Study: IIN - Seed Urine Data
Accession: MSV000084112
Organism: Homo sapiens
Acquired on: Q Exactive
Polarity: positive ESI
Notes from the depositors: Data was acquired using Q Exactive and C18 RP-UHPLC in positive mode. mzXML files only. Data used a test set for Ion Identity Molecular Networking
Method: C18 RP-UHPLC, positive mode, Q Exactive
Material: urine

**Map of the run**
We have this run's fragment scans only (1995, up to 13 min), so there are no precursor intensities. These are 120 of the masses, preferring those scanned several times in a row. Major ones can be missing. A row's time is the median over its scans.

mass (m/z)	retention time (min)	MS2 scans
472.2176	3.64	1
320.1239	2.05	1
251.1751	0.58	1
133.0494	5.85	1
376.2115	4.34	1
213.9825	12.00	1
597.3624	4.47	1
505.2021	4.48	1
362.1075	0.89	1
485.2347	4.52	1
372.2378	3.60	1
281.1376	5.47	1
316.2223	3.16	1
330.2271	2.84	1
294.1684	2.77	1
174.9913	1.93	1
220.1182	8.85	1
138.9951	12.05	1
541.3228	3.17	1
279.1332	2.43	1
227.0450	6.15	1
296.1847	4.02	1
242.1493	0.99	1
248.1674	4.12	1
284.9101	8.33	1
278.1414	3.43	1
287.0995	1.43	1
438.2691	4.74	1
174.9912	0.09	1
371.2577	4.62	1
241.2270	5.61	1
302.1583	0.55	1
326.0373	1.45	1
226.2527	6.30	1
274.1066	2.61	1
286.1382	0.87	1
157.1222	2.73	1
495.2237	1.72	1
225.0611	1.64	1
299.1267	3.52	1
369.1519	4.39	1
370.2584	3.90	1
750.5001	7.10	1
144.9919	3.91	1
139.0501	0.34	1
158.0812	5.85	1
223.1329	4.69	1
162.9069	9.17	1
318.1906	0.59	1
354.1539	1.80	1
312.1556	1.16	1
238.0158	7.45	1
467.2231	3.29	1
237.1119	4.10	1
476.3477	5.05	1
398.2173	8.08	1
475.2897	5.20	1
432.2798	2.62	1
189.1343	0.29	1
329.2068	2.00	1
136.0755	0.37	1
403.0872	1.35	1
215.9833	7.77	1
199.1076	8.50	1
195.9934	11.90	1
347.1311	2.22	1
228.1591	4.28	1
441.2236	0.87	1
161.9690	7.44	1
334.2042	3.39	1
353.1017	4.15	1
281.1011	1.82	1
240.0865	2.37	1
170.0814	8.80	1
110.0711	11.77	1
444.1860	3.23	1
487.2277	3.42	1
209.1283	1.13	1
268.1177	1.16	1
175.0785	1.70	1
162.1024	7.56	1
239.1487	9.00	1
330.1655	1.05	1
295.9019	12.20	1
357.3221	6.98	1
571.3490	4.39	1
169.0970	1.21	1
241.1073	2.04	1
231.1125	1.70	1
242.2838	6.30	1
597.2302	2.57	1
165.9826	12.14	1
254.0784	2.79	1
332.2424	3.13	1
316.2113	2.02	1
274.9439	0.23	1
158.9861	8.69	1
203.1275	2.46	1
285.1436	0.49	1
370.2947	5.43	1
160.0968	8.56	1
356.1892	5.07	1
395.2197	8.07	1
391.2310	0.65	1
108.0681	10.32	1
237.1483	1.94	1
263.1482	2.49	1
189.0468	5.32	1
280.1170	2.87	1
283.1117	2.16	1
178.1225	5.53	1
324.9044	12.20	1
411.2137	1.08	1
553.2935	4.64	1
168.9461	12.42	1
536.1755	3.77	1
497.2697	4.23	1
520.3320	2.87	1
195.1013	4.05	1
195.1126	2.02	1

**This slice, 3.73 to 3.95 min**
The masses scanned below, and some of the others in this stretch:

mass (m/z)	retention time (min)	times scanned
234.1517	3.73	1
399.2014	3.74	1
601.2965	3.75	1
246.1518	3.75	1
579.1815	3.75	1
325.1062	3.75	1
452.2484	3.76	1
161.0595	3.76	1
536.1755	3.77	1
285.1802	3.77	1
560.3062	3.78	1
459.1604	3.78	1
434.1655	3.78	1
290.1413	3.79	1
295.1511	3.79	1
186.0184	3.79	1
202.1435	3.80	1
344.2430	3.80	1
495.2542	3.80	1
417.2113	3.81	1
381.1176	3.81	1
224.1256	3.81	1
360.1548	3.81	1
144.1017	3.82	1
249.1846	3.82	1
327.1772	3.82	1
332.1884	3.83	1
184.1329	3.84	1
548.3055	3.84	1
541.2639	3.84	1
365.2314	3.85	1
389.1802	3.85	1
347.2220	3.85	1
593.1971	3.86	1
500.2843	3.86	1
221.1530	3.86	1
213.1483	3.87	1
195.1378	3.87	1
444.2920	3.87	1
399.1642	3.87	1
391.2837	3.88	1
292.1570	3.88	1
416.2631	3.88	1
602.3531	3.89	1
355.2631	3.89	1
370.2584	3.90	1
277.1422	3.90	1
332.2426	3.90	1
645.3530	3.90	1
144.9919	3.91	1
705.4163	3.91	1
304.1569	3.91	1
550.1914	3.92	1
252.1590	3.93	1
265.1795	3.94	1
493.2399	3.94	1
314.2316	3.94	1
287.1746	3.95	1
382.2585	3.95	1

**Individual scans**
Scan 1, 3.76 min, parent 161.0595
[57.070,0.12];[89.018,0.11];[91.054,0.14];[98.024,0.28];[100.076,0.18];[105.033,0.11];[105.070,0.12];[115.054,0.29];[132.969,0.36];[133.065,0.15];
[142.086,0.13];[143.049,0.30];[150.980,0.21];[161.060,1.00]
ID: Peaks explained: 143.049 C10H7O+, 133.065 C9H9O+, 115.054 C9H7+. Best ion formula, uncertain: C10H9O2+.

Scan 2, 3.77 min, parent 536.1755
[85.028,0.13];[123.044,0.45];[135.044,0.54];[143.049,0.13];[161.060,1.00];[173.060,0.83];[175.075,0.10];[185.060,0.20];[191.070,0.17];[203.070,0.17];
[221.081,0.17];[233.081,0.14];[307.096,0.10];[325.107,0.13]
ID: Assigned product ions: 221.081 C12H13O4+, 185.060 C12H9O2+, 173.060 C11H9O2+, 161.060 C10H9O2+, 135.044 C8H7O2+, 123.044 C7H7O2+. [M+NH4]+ of C25H26O12; a weak lead is O=C(O)C1OC(Oc2ccc(C3OCC4C(c5ccc6c(c5)OCO6)OCC34)cc2O)C(O)C(O)C1O or something close to it. (p = 0.52). Class: Lignan glycosides.
Candidates for C25H26O12 [M+NH4]+, with the chance of each: 0.39 O=C(O)C1OC(Oc2ccc(C3OCC4C(c5ccc6c(c5)OCO6)OCC34)cc2O)C(O)C(O)C1O; 0.24 O=C(O)C1OC(Oc2cc(C3OCC4C(c5ccc6c(c5)OCO6)OCC34)ccc2O)C(O)C(O)C1O; 0.37 other

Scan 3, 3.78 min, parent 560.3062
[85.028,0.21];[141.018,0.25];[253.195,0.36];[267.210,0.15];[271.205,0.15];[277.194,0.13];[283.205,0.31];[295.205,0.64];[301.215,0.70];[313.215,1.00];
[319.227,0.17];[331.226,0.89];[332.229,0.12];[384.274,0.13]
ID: Assigned product ions: 331.226 C21H31O3+, 301.215 C20H29O2+. Ion C27H46NO11+, likely [M+NH4]+ of C27H42O11; structure open. (p = 0.91). Class: Steroids and steroid derivatives.
Candidates for C27H42O11 [M+NH4]+, with the chance of each: 0.12 CC12CCC(OC3OC(C(=O)O)C(O)C(O)C3O)CC1CCC1C2C(O)CC2(C)C1CCC2(O)C(=O)CO; 0.09 Cortolone-3-glucuronide, CC12CC(OC3OC(C(=O)O)C(O)C(O)C3O)CCC1CCC1C2C(=O)CC2(C)C1CCC2(O)C(O)CO; 0.79 other

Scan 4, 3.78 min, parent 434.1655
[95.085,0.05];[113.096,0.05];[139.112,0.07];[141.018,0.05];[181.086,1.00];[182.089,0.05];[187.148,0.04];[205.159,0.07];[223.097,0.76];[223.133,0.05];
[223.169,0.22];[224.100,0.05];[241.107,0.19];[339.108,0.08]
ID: Assigned ions: 223.169 C14H23O2+, 223.097 C12H15O4+, 181.086 C10H13O3+. Ion C18H28NO11+, likely [M+NH4]+ of C18H24O11; structure open. (p = 0.96)

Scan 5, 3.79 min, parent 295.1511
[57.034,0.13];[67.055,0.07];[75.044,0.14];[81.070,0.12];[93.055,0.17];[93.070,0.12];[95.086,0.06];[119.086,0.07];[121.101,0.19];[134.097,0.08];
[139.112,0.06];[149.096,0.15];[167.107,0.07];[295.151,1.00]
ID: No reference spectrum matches. Candidate ion formulas, none certain: C14H24NaO5+, score 0.11. Low-mass fragments fit 121.101 C9H13+, 93.055 C3H9O3+, 81.070 C6H9+, 75.044 C3H7O2+, 57.034 C3H5O+.

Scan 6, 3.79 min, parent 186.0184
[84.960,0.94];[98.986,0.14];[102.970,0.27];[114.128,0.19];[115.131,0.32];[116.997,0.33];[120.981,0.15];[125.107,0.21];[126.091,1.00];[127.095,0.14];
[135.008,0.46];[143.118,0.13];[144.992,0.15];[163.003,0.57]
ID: Best ion formula, uncertain: C5H9NNaO3S+. Another ion of the same compound would help confirm this.

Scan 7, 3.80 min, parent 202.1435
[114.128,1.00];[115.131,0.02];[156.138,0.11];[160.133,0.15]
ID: Assigned ions: 160.133 C8H18NO2+, 114.128 C7H16N+. [M+H]+ of C10H19NO3, probably N-Acetylaminooctanoic acid, CCCCCCC(NC(C)=O)C(=O)O. (p = 0.73). Class: Carboxylic acids and derivatives.
Candidates for C10H19NO3 [M+H]+, with the chance of each: 0.73 N-Acetylaminooctanoic acid, CCCCCCC(NC(C)=O)C(=O)O; 0.27 other

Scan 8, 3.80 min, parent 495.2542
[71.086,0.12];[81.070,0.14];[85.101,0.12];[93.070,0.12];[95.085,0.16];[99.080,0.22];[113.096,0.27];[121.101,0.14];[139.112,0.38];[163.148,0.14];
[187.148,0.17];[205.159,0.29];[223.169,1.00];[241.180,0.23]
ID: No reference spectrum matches. No formula scored well. Low-mass fragments fit 139.112 C9H15O+, 121.101 C9H13+, 113.096 C7H13O+, 99.080 C6H11O+, 95.085 C7H11+.

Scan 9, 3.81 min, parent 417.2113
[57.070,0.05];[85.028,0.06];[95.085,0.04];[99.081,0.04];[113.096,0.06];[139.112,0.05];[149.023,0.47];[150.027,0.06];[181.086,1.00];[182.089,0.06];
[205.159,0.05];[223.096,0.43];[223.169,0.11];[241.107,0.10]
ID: Fragment formulas: 223.169 C14H23O2+, 223.096 C12H15O4+, 181.086 C10H13O3+, 149.023 C8H5O3+. Best ion formula, uncertain: C20H33O9+. (p = 0.81)

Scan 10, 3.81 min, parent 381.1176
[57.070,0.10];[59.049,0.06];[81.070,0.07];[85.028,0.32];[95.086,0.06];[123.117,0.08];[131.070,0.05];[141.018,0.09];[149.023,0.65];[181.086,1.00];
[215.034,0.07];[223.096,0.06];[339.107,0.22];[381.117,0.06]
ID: Comes out with scan 4, and together they fit one molecule, C18H24O11, as [M+NH4]+ there and [M+H-2H2O]+ here. The ion is then C18H21O9+.

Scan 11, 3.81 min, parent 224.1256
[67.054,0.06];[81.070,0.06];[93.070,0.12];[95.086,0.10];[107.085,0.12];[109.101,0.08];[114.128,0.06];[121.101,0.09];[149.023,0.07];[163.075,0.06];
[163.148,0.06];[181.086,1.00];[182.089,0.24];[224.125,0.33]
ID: Appears at about the same time as scan 7, and the two masses fit one molecule, C10H19NO3, as [M+H]+ there and [M+Na]+ here. That would make the ion C10H19NNaO3+.

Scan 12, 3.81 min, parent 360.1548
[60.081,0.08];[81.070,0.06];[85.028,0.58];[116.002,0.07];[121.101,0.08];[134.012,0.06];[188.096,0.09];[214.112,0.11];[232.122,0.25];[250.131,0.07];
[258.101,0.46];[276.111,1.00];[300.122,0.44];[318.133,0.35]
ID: Fragment formulas: 318.133 C17H20NO5+, 300.122 C17H18NO4+, 85.028 C4H5O2+, 60.081 C3H10N+. Best ion formula, uncertain: C18H22N3O5+. (p = 0.80)

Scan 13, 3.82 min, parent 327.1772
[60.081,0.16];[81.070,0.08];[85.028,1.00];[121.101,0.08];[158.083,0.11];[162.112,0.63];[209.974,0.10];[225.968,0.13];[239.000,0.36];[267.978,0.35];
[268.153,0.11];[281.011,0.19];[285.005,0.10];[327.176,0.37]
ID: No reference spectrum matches. No formula scored well. Low-mass fragments fit 162.112 C7H16NO3+, 121.101 C9H13+, 85.028 C4H5O2+, 81.070 C6H9+, 60.081 C3H10N+. Commonly read as 85.028 (the acylcarnitine marker), though other structures fit.

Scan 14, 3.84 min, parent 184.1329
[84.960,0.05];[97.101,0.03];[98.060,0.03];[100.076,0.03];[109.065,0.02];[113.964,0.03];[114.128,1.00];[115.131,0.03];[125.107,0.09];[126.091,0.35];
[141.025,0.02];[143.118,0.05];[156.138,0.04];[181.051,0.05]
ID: The ion is C10H18NO2+. (p = 0.99).
Candidates for C10H19NO3 [M+H-H2O]+, with the chance of each: 0.29 N-Acetylaminooctanoic acid, CCCCCCC(NC(C)=O)C(=O)O; 0.71 other

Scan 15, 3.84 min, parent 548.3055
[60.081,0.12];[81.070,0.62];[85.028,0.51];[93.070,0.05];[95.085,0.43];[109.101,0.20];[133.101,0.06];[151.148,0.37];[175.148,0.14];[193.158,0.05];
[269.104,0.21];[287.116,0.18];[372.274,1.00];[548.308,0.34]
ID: Assigned product ions: 372.274 C20H38NO5+, 81.070 C6H9+. Ion C26H46NO11+, likely [M+H]+ of C26H45NO11; structure open. (p = 0.86) Class: Fatty Acyls.

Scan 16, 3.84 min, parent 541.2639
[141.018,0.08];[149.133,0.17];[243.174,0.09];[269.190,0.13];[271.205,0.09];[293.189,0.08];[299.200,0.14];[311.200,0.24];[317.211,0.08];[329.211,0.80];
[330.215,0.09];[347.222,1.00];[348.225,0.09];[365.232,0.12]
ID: Peaks explained: 347.222 C21H31O4+, 329.211 C21H29O3+, 311.200 C21H27O2+, 299.200 C20H27O2+, 269.190 C19H25O+, 149.133 C11H17+. [M+H]+ of C27H40O11; a weak lead is CC12CCC(OC3OC(C(=O)O)C(O)C(O)C3O)CC1CCC1C2C(=O)CC2(C)C1CCC2(O)C(=O)CO or something close to it. (p = 0.52). Class: Steroids and steroid derivatives.
Candidates for C27H40O11 [M+H]+, with the chance of each: 0.33 CC12CCC(OC3OC(C(=O)O)C(O)C(O)C3O)CC1CCC1C2C(=O)CC2(C)C1CCC2(O)C(=O)CO; 0.23 CC12CCC(O)CC1CCC1C2C(=O)CC2(C)C1CCC2(O)C(=O)COC1OC(C(=O)O)C(O)C(O)C1O; 0.44 other

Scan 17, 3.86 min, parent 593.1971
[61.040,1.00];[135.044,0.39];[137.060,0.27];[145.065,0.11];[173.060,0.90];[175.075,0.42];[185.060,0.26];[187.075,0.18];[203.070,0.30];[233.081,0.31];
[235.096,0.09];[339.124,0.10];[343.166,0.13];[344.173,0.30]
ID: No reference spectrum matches. Candidate ion formulas, none certain: C27H33N2O13+, score 0.56. Assuming C27H33N2O13+: assigned product ions: 233.081 C13H13O4+, 203.070 C12H11O3+, 175.075 C11H11O2+, 173.060 C11H9O2+, 137.060 C8H9O2+, 135.044 C8H7O2+.

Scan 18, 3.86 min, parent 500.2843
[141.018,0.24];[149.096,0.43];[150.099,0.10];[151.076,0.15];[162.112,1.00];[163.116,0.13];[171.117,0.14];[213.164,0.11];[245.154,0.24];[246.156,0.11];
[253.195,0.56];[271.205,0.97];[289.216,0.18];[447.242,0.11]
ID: Assigned ions: 271.205 C19H27O+, 253.195 C19H25+, 162.112 C7H16NO3+, 149.096 C10H13O+. Best ion formula, uncertain: C25H42NO9+. (p = 0.81) Class: Steroids and steroid derivatives.

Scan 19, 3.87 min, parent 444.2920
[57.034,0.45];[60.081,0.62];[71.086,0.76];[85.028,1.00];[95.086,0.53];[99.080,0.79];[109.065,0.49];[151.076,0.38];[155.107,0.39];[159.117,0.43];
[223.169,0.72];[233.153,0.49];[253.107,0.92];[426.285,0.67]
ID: Peaks explained: 99.080 C6H11O+, 85.028 C4H5O2+, 71.086 C5H11+. Ion C23H42NO7+, likely [M+H]+ of C23H41NO7; structure open. (p = 0.79) Class: Fatty Acyls.

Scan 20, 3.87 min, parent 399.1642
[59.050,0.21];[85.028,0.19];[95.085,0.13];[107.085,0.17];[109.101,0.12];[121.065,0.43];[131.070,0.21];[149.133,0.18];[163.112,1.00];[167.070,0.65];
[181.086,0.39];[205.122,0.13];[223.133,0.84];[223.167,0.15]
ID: Assigned ions: 223.133 C13H19O3+, 181.086 C10H13O3+, 167.070 C9H11O3+, 163.112 C11H15O+, 131.070 C6H11O3+, 121.065 C8H9O+. Best ion formula, uncertain: C19H27O9+. (p = 0.64)

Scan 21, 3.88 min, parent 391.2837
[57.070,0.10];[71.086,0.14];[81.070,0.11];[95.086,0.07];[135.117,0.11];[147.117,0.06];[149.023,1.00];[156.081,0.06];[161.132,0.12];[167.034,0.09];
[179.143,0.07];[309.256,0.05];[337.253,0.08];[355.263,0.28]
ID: Fragments: 355.263 C24H35O2+, 161.132 C12H17+, 149.023 C8H5O3+, 135.117 C10H15+, 81.070 C6H9+, 71.086 C5H11+. The ion is C24H39O4+. (p = 1.00)

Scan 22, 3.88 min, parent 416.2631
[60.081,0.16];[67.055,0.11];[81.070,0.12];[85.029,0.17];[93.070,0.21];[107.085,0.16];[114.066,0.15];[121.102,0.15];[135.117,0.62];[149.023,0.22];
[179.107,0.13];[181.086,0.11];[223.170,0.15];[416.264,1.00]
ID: Ion C21H38NO7+, likely [M+H]+ of C21H37NO7; structure open. (p = 0.85)

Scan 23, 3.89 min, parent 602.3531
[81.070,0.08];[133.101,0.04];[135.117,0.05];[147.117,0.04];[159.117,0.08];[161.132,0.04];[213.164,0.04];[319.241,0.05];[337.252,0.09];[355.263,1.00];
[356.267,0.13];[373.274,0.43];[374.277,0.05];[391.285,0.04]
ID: Assigned product ions: 373.274 C24H37O3+, 319.241 C24H31+, 159.117 C12H15+, 147.117 C11H15+, 135.117 C10H15+, 81.070 C6H9+. The ion is C30H52NO11+. Much of the strong signal is not assigned to this ion.

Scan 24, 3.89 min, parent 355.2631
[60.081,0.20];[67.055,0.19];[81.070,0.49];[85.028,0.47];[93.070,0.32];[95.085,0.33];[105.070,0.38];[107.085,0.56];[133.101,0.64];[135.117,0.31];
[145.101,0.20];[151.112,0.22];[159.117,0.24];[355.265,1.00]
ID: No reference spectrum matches. No formula scored well. Low-mass fragments fit 133.101 C10H13+, 107.085 C8H11+, 105.070 C8H9+, 85.028 C4H5O2+, 81.070 C6H9+. Commonly read as 85.028 (the acylcarnitine marker), though other structures fit.

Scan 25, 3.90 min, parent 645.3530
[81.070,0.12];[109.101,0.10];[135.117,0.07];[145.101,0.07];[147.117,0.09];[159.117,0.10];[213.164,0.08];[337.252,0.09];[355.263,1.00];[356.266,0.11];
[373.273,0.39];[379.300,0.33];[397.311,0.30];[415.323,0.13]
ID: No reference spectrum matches. Candidate ion formulas, none certain: C38H49N2O7+, score 0.12. Low-mass fragments fit 159.117 C12H15+, 147.117 C11H15+, 145.101 C11H13+, 109.101 C8H13+, 81.070 C6H9+.

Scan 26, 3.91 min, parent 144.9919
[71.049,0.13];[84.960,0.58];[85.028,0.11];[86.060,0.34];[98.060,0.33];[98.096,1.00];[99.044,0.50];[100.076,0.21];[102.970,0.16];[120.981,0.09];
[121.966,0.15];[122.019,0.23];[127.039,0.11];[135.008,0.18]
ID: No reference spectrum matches. No formula scored well.

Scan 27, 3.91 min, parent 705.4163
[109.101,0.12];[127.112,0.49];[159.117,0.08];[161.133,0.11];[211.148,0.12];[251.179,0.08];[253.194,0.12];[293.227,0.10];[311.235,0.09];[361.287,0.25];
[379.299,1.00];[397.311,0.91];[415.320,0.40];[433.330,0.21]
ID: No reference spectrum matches. Candidate ion formulas, none certain: C37H62NaO11+, score 0.16. Low-mass fragments fit 161.133 C12H17+, 159.117 C12H15+, 127.112 C8H15O+, 109.101 C8H13+.

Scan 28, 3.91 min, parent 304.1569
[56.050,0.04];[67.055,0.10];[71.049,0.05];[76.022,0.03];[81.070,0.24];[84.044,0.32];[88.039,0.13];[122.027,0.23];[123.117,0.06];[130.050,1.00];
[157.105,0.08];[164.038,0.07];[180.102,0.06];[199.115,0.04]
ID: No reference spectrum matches. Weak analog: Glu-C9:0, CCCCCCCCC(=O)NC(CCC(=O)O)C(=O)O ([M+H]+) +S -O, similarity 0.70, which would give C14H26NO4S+. Candidate ion formulas, none certain: C14H26NO4S+, score 0.83. The first would be C14H25NO4S as [M+H]+. Assuming C14H26NO4S+: fragment formulas: 130.050 C5H8NO3+, 122.027 C3H8NO2S+, 88.039 C3H6NO2+, 84.044 C4H6NO+, 81.070 C6H9+, 67.055 C5H7+.

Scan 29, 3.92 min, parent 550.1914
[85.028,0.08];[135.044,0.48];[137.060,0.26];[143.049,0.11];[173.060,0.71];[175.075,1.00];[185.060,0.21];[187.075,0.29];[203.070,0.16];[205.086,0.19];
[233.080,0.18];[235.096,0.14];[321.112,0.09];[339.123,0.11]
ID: Fragment formulas: 187.075 C12H11O2+, 175.075 C11H11O2+, 173.060 C11H9O2+, 135.044 C8H7O2+. Ion C26H32NO12+, likely [M+NH4]+ of C26H28O12; structure open. (p = 1.00) Class: Lignan glycosides.

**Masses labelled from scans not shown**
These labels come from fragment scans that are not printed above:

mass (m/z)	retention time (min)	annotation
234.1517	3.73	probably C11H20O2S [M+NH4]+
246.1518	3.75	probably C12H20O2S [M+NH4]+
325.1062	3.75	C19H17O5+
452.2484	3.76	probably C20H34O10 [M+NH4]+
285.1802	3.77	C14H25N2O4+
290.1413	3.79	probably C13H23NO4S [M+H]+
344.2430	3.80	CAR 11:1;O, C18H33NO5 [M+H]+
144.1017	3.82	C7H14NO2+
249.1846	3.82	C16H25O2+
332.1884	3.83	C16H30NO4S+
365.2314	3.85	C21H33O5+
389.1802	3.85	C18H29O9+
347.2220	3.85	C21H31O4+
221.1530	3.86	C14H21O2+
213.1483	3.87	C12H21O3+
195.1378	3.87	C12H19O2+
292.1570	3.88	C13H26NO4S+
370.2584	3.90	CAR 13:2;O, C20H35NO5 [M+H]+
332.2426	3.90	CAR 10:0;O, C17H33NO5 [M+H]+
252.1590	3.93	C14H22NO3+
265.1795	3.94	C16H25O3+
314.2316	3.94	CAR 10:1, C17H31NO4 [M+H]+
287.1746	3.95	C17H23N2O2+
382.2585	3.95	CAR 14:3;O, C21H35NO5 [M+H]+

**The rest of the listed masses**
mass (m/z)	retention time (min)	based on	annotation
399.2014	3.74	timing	probably [M+H-2H2O]+ of the molecule that gives 452.2484 (C20H34O10)
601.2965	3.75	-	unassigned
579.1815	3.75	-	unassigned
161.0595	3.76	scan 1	tentatively C10H9O2+
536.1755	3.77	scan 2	tentatively O=C(O)C1OC(Oc2ccc(C3OCC4C(c5ccc6c(c5)OCO6)OCC34)cc2O)C(O)C(O)C1O or an isomer, C25H26O12 [M+NH4]+
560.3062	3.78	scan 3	probably C27H42O11 [M+NH4]+
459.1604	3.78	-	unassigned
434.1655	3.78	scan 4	probably C18H24O11 [M+NH4]+
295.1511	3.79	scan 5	unassigned
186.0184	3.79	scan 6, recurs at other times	tentatively C5H9NNaO3S+ (perhaps background, or a peak's tail)
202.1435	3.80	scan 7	likely N-Acetylaminooctanoic acid, C10H19NO3 [M+H]+
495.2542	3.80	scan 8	unassigned
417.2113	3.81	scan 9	tentatively C20H33O9+
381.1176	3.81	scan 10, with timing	probably [M+H-2H2O]+ of the molecule that gives 434.1655 (C18H24O11)
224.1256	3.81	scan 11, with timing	probably [M+Na]+ of the molecule that gives 202.1435 (likely N-Acetylaminooctanoic acid)
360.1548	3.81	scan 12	tentatively C18H22N3O5+
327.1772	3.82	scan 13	unassigned
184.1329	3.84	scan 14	C10H18NO2+
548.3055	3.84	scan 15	probably C26H45NO11 [M+H]+
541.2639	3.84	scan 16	tentatively CC12CCC(OC3OC(C(=O)O)C(O)C(O)C3O)CC1CCC1C2C(=O)CC2(C)C1CCC2(O)C(=O)CO or an isomer, C27H40O11 [M+H]+
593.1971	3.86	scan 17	unassigned
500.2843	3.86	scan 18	tentatively C25H42NO9+
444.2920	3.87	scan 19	probably C23H41NO7 [M+H]+
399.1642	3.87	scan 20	tentatively C19H27O9+
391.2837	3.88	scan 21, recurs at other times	C24H39O4+ (perhaps background, or a peak's tail)
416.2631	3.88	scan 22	probably C21H37NO7 [M+H]+
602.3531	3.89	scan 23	probably C30H52NO11+ (the spectrum may be mixed)
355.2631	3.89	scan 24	unassigned
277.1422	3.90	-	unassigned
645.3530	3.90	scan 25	unassigned
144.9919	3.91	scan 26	unassigned
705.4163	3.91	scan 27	unassigned
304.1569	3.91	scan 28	unassigned
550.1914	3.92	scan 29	probably C26H28O12 [M+NH4]+
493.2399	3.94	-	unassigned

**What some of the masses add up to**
- At 3.76 min, 2 masses probably come from one molecule, C20H34O10: 452.2484 [M+NH4]+ and 399.2014 [M+H-2H2O]+.
- At 3.78 min, 2 masses probably come from one molecule, C18H24O11: 434.1655 [M+NH4]+ and 381.1176 [M+H-2H2O]+.
- At 3.80 min, 2 masses probably come from one molecule, likely N-Acetylaminooctanoic acid (C10H19NO3): 202.1435 [M+H]+ and 224.1256 [M+Na]+.